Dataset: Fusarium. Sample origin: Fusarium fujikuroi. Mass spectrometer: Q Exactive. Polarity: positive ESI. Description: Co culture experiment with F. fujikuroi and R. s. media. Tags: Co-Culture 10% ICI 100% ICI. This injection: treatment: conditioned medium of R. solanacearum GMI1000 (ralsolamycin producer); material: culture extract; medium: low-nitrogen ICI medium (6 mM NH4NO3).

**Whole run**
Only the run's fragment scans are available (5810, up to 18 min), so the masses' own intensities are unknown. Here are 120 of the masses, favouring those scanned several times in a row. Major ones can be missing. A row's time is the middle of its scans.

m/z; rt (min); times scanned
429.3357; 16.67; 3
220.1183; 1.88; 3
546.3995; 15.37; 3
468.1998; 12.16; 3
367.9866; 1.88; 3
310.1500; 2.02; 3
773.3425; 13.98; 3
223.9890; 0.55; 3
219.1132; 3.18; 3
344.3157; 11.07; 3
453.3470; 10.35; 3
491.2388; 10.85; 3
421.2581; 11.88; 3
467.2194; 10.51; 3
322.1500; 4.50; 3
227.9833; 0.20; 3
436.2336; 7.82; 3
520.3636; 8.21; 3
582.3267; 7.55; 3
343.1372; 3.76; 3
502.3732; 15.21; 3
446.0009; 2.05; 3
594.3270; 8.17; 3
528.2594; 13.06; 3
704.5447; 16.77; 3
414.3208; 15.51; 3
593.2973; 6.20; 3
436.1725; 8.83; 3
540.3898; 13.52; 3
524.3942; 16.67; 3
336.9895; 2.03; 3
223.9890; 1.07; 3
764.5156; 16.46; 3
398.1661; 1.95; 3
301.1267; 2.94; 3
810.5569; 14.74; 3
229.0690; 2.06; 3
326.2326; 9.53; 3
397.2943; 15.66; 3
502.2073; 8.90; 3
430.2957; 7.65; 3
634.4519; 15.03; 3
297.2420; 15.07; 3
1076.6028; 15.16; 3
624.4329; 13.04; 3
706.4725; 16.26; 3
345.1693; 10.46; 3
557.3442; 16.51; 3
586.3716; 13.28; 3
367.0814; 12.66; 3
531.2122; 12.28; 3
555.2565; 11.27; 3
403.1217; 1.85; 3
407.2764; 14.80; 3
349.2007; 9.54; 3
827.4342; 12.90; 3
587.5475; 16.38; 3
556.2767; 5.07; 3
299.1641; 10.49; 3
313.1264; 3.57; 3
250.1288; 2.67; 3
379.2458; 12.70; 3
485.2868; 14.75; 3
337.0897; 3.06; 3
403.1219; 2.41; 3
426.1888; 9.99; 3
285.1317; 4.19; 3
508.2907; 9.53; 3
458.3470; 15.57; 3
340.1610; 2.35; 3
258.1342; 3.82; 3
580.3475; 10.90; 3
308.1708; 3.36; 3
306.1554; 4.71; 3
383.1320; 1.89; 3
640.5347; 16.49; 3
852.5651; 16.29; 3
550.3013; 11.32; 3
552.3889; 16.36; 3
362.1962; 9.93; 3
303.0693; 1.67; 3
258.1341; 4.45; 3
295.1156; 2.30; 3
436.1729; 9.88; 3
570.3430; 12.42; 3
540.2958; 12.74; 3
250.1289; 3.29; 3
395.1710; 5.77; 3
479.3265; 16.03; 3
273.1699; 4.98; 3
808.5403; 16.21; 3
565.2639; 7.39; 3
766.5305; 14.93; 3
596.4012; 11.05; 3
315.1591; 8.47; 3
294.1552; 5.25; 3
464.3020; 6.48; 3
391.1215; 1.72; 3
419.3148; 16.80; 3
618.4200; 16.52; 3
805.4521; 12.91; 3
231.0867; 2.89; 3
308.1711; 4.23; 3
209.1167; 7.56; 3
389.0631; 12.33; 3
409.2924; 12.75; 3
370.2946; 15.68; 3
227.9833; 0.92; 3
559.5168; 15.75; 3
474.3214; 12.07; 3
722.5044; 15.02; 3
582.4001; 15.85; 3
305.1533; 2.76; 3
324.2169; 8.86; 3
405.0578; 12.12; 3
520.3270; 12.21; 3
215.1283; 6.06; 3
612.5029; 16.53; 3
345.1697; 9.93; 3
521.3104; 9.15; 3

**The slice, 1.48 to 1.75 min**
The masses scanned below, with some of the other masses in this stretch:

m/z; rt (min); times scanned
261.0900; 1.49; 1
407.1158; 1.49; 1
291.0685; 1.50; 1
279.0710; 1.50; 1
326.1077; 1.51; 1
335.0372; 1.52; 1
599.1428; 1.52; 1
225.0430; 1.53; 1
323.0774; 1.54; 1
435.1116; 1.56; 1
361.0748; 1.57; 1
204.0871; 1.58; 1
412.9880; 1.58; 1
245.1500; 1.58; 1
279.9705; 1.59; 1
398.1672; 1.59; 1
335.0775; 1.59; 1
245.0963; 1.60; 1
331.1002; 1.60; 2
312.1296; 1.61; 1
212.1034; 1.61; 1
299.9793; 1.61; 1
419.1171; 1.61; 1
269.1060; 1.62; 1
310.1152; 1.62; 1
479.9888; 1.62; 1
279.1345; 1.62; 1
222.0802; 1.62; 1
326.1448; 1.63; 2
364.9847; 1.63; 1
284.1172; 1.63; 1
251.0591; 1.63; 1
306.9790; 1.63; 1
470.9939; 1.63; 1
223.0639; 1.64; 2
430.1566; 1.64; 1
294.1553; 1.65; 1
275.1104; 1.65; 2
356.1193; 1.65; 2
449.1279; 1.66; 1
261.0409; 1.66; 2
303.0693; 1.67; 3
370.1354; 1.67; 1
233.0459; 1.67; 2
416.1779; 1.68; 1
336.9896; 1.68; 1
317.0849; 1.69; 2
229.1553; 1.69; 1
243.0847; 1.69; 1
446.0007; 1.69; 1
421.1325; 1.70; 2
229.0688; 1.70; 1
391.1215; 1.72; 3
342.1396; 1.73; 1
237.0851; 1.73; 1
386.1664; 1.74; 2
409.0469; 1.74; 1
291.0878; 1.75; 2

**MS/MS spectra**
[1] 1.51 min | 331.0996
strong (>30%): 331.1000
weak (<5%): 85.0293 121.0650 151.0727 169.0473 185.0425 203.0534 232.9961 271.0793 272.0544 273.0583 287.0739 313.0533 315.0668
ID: Tentative composition C12H20NaO9+.
Ranked candidates for C12H20O9 [M+Na]+: OCC1OC(OC2C(O)C=COC2CO)C(O)C(O)C1O, p=17%; something else, p=83%
Assigned peaks: m/z 85.0293 C4H5O2+; m/z 151.0727 C7H12NaO2+; m/z 169.0473 C6H10NaO4+; m/z 185.0425 C6H10NaO5+; m/z 203.0534 C6H12NaO6+; m/z 271.0793 C10H16NaO7+ (loss of C2H4O2); m/z 273.0583 C9H14NaO8+ (loss of C3H6O); m/z 287.0739 C10H16NaO8+ (loss of C2H4O); m/z 331.1000 precursor

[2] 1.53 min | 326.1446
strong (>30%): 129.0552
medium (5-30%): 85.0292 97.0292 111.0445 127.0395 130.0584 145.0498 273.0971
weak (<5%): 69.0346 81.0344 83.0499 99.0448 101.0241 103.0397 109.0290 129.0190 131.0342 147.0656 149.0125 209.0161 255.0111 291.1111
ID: Likely formula C12H20O9 ([M+NH4]+, ion C12H24NO9+).
Assigned peaks: m/z 85.0292 C4H5O2+; m/z 97.0292 C5H5O2+; m/z 109.0290 C6H5O2+; m/z 111.0445 C6H7O2+; m/z 127.0395 C6H7O3+; m/z 129.0552 C6H9O3+; m/z 131.0342 C5H7O4+; m/z 145.0498 C6H9O4+; m/z 273.0971 C12H17O7+ (loss of 2 H2O + NH3)

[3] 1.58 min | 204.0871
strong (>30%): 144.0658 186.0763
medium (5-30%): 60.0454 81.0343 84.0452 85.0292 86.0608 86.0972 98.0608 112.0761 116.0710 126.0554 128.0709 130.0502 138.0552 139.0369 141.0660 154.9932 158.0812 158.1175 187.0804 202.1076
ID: Composition C8H14NO5+; not identified further.
Assigned peaks: m/z 60.0454 C2H6NO+; m/z 81.0343 C5H5O+; m/z 84.0452 C4H6NO+; m/z 85.0292 C4H5O2+; m/z 86.0608 C4H8NO+; m/z 86.0972 C5H12N+; m/z 98.0608 C5H8NO+; m/z 112.0761 C6H10NO+ (loss of C2H4O4); m/z 116.0710 C5H10NO2+ (loss of C3H4O3); m/z 126.0554 C6H8NO2+ (loss of C2H6O3); m/z 128.0709 C6H10NO2+ (loss of C2H4O3); m/z 130.0502 C5H8NO3+ (loss of C3H6O2); m/z 138.0552 C7H8NO2+; m/z 144.0658 C6H10NO3+ (loss of C2H4O2); m/z 158.0812 C7H12NO3+ (loss of CH2O2); m/z 186.0763 C8H12NO4+ (loss of H2O)

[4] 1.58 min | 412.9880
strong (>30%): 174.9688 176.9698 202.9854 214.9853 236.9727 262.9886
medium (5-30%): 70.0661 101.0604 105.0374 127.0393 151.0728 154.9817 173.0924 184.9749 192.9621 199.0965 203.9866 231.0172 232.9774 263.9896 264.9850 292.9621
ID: By mass alone: 173.0924 C7H13N2O3+, 101.0604 C5H9O2+, 70.0661 C4H8N+.

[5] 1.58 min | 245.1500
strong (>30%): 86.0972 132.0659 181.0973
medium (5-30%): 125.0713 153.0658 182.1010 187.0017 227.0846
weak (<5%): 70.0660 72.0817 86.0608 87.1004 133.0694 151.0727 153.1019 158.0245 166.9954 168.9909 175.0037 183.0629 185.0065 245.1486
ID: Likely formula C11H20N2O4 ([M+H]+, ion C11H21N2O4+). Class: Carboxylic acids and derivatives.
Ranked candidates for C11H20N2O4 [M+H]+: CC(C)CC(N)C(=O)N1CC(O)CC1C(=O)O, p=10%; isoleucyl-hydroxyproline, CCC(C)C(N)C(=O)N1CC(O)CC1C(=O)O, p=7%; something else, p=83%
Assigned peaks: m/z 86.0972 C5H12N+; m/z 125.0713 C6H9N2O+; m/z 132.0659 C5H10NO3+; m/z 181.0973 C9H13N2O2+; m/z 245.1486 precursor

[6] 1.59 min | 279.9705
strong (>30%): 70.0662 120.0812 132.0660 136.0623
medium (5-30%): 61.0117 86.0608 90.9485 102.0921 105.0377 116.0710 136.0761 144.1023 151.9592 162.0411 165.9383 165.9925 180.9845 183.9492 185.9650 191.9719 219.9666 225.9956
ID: By mass alone: 70.0662 C4H8N+.

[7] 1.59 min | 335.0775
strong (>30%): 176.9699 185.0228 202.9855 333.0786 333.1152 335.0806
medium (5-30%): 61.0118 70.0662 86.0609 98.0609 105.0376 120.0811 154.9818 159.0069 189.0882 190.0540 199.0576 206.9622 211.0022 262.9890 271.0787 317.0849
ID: By mass alone: 120.0811 C8H10N+, 98.0609 C5H8NO+, 86.0609 C4H8NO+, 70.0662 C4H8N+.

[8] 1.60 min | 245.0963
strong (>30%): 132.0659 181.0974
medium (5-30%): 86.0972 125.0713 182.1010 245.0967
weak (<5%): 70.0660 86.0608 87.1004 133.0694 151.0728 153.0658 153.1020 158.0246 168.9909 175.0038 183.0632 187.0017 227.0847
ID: Likely formula C10H16N2O3S ([M+H]+, ion C10H17N2O3S+). Class: Carboxylic acids and derivatives.
Ranked candidates for C10H16N2O3S [M+H]+: Cyclo(L-Pro-OMet), C[S+]([O-])CCC1NC(=O)C2CCCN2C1=O, p=50%; something else, p=50%
Assigned peaks: m/z 86.0972 C5H12N+; m/z 125.0713 C6H9N2O+; m/z 132.0659 C5H10NO3+; m/z 153.0658 C7H9N2O2+ (loss of C3H8OS); m/z 181.0974 C9H13N2O2+ (loss of CH4OS); m/z 227.0847 C10H15N2O2S+ (loss of H2O); m/z 245.0967 precursor

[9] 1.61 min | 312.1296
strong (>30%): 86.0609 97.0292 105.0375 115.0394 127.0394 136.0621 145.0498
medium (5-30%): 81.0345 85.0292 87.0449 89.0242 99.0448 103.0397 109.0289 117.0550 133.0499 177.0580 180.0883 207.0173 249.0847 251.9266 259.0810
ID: Tentative composition C11H22NO9+. Another ion of the same compound would help confirm this.
Assigned peaks: m/z 81.0345 C5H5O+; m/z 85.0292 C4H5O2+; m/z 86.0609 C4H8NO+; m/z 87.0449 C4H7O2+; m/z 89.0242 C3H5O3+; m/z 97.0292 C5H5O2+; m/z 99.0448 C5H7O2+; m/z 103.0397 C4H7O3+; m/z 109.0289 C6H5O2+; m/z 115.0394 C5H7O3+; m/z 117.0550 C5H9O3+; m/z 127.0394 C6H7O3+; m/z 133.0499 C5H9O4+; m/z 145.0498 C6H9O4+; m/z 259.0810 C11H15O7+ (loss of 2 H2O + NH3)

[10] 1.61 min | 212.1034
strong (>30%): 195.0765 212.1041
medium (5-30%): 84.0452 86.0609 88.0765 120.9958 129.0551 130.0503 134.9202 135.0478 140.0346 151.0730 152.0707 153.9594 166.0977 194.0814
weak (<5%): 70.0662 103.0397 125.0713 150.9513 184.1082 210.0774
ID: Likely formula C9H13N3O3 ([M+H]+, ion C9H14N3O3+). This scan alone may not settle the call.
Assigned peaks: m/z 70.0662 C4H8N+; m/z 84.0452 C4H6NO+; m/z 86.0609 C4H8NO+; m/z 88.0765 C4H10NO+; m/z 103.0397 C4H7O3+; m/z 125.0713 C6H9N2O+ (loss of C3H5NO2); m/z 129.0551 C6H9O3+ (loss of C3H5N3); m/z 130.0503 C5H8NO3+ (loss of C4H6N2); m/z 140.0346 C6H6NO3+ (loss of C3H8N2); m/z 152.0707 C8H10NO2+ (loss of CH4N2O); m/z 166.0977 C8H12N3O+ (loss of CH2O2); m/z 184.1082 C8H14N3O2+ (loss of CO); m/z 195.0765 C9H11N2O3+ (loss of NH3); m/z 212.1041 precursor

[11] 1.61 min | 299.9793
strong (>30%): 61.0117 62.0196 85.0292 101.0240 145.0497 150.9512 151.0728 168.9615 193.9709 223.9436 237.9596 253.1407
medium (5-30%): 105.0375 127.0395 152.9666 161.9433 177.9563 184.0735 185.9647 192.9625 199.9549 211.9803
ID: By mass alone: 85.0292 C4H5O2+.

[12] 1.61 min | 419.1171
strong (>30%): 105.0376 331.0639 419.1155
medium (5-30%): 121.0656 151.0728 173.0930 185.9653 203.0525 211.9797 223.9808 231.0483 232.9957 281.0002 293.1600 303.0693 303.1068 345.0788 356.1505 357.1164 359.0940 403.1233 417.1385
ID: Not annotated.

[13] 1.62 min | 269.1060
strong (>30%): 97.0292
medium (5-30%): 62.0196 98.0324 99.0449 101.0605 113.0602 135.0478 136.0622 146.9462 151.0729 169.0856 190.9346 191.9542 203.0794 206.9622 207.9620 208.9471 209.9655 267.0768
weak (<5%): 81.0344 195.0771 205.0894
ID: By mass alone: 113.0602 C6H9O2+, 101.0605 C5H9O2+, 99.0449 C5H7O2+, 97.0292 C5H5O2+. Tentative formulas, best first: C10H21O6S+ 0.10.

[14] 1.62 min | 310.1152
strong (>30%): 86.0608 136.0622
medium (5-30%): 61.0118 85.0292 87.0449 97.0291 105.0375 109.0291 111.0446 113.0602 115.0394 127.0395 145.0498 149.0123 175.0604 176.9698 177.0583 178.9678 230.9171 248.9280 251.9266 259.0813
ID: Likely formula C12H15N5O5 ([M+H]+, ion C12H16N5O5+). Class: Purine nucleosides.
Ranked candidates for C12H15N5O5 [M+H]+: CC(=O)OC1C(O)C(CO)OC1n1cnc2c(N)ncnc21, p=18%; CC(=O)OCC1OC(n2cnc3c(N)ncnc32)C(O)C1O, p=17%; Nc1ncnc2c1ncn2C1OC(CO)C(CC(=O)O)C1O, p=4%; CC(=O)OC1C(CO)OC(n2cnc3c(N)ncnc32)C1O, p=4%; something else, p=57%
Assigned peaks: m/z 85.0292 C4H5O2+; m/z 86.0608 C4H8NO+; m/z 87.0449 C4H7O2+; m/z 97.0291 C5H5O2+; m/z 109.0291 C6H5O2+; m/z 111.0446 C6H7O2+; m/z 113.0602 C6H9O2+; m/z 115.0394 C5H7O3+; m/z 127.0395 C6H7O3+; m/z 136.0622 C5H6N5+; m/z 145.0498 C6H9O4+; m/z 175.0604 C7H11O5+

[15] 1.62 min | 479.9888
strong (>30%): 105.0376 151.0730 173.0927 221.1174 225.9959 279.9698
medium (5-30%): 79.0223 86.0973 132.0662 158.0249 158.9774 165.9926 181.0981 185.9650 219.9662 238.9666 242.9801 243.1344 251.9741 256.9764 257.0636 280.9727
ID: By mass alone: 173.0927 C7H13N2O3+, 132.0662 C5H10NO3+, 86.0973 C5H12N+.

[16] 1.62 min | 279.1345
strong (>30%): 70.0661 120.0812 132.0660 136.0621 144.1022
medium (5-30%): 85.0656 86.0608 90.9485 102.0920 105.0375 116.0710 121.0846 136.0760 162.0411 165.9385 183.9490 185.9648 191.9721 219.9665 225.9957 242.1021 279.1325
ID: [M+H]+ of C14H18N2O4; a weak lead is NC(Cc1ccccc1)C(=O)N1CC(O)CC1C(=O)O or something close to it. Class: Carboxylic acids and derivatives.
Assigned peaks: m/z 70.0661 C4H8N+; m/z 85.0656 C5H9O+; m/z 86.0608 C4H8NO+; m/z 102.0920 C5H12NO+; m/z 116.0710 C5H10NO2+; m/z 120.0812 C8H10N+; m/z 132.0660 C5H10NO3+; m/z 136.0760 C8H10NO+; m/z 144.1022 C7H14NO2+; m/z 279.1325 precursor

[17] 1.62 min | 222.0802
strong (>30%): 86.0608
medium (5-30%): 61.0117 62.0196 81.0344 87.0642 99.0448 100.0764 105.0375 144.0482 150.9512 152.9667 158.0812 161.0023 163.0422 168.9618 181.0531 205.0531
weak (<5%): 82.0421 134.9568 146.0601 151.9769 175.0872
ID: By mass alone: 100.0764 C5H10NO+, 99.0448 C5H7O2+, 86.0608 C4H8NO+. Tentative formulas, best first: C8H16NO4S+ 0.47.

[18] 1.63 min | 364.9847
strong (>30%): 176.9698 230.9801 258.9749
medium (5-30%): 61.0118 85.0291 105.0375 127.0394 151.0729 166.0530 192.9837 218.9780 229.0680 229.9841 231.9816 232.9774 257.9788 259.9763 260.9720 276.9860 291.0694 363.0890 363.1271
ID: Likely inorganic or metal-containing ion.

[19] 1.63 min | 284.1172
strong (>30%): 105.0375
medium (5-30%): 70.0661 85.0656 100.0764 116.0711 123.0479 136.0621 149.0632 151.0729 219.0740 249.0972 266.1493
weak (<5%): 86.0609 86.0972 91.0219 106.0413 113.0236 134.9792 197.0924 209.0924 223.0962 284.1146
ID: By mass alone: 116.0711 C5H10NO2+, 100.0764 C5H10NO+, 85.0656 C5H9O+, 70.0661 C4H8N+.

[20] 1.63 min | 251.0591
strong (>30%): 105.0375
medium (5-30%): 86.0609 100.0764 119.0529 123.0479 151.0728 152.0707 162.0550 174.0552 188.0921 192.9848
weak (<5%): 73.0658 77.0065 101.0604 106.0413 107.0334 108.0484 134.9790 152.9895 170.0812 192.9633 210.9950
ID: Tentative formulas, best first: C10H11N4O2S+ 0.74. Top candidate: [M+H]+ of C10H10N4O2S. Under C10H11N4O2S+: fragment formulas: 162.0550 C9H8NO2+, 152.0707 C8H10NO2+, 86.0609 C4H8NO+.

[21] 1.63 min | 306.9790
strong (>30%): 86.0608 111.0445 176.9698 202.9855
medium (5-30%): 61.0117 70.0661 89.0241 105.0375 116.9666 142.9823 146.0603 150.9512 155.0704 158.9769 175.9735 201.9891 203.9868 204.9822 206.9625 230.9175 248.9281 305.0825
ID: By mass alone: 89.0241 C3H5O3+, 86.0608 C4H8NO+, 70.0661 C4H8N+.

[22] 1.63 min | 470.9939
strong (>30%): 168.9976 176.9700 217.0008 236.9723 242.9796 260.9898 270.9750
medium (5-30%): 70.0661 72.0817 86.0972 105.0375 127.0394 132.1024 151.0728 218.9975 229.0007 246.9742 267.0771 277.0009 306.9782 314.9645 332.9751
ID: By mass alone: 132.1024 C6H14NO2+, 127.0394 C6H7O3+, 86.0972 C5H12N+, 72.0817 C4H10N+, 70.0661 C4H8N+.

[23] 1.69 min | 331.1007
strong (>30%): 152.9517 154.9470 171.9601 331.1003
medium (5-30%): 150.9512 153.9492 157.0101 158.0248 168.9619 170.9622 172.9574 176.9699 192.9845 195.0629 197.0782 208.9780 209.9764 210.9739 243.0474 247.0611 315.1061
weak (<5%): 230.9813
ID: Appears at about the same time as scan 2, and together they fit one molecule, C12H20O9, as [M+NH4]+ there and [M+Na]+ here. From this scan alone: Probably not a sample metabolite as such: iron adduct ion, FeC12H25N3O2S+.

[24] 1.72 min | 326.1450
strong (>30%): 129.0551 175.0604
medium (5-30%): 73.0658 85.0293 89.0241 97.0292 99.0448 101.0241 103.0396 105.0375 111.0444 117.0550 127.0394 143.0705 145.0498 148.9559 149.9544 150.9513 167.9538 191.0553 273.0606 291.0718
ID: Likely formula C12H20O9 ([M+NH4]+, ion C12H24NO9+).
Assigned peaks: m/z 73.0658 C4H9O+; m/z 85.0293 C4H5O2+; m/z 89.0241 C3H5O3+; m/z 97.0292 C5H5O2+; m/z 99.0448 C5H7O2+; m/z 101.0241 C4H5O3+; m/z 103.0396 C4H7O3+; m/z 111.0444 C6H7O2+; m/z 117.0550 C5H9O3+; m/z 127.0394 C6H7O3+; m/z 129.0551 C6H9O3+; m/z 143.0705 C7H11O3+; m/z 145.0498 C6H9O4+; m/z 175.0604 C7H11O5+; m/z 191.0553 C7H11O6+

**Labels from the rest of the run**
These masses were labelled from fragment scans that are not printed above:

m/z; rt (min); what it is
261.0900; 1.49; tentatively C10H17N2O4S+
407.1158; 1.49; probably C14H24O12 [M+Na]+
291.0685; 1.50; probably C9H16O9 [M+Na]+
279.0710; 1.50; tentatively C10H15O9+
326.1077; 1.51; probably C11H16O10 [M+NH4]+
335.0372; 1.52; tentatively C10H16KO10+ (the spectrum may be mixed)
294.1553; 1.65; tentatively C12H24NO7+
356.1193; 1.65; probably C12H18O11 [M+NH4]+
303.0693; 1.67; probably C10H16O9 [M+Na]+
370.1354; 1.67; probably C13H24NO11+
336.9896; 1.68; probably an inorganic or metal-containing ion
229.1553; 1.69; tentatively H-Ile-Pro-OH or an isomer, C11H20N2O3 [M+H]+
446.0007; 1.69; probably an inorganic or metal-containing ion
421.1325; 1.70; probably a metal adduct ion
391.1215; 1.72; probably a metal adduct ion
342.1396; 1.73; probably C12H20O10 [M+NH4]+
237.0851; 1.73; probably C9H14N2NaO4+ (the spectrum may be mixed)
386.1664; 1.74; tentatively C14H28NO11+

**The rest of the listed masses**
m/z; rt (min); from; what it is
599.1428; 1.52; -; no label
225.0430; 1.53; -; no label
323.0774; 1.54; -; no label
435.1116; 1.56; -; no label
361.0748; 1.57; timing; probably [M+Na]+ of the molecule that gives 356.1193 (C12H18O11)
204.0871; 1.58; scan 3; C8H14NO5+
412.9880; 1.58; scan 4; no label
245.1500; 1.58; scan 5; probably C11H20N2O4 [M+H]+
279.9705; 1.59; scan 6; no label
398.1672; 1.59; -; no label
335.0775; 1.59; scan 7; no label
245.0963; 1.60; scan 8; probably C10H16N2O3S [M+H]+
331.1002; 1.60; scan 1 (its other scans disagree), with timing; probably [M+Na]+ of the molecule that gives 326.1448 (C12H20O9)
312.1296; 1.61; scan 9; tentatively C11H22NO9+
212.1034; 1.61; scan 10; probably C9H13N3O3 [M+H]+
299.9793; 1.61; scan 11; no label
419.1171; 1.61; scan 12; no label
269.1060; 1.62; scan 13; no label
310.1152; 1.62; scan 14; probably C12H15N5O5 [M+H]+
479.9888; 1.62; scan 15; no label
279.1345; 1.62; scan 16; tentatively NC(Cc1ccccc1)C(=O)N1CC(O)CC1C(=O)O or an isomer, C14H18N2O4 [M+H]+
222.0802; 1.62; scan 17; no label
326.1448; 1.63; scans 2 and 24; probably C12H20O9 [M+NH4]+
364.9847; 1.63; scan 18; probably an inorganic or metal-containing ion
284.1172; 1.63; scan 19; no label
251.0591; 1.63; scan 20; no label
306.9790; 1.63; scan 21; no label
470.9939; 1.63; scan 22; no label
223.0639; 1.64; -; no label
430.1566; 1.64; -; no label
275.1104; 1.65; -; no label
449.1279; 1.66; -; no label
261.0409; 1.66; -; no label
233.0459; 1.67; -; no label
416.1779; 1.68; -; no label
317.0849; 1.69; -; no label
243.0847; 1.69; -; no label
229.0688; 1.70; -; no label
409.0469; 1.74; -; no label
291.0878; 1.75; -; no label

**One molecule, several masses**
- At 1.63 min, 2 masses probably come from one molecule, C12H20O9: 326.1448 [M+NH4]+ and 331.1002 [M+Na]+.
- At 1.65 min, 2 masses probably come from one molecule, C12H18O11: 356.1193 [M+NH4]+ and 361.0748 [M+Na]+.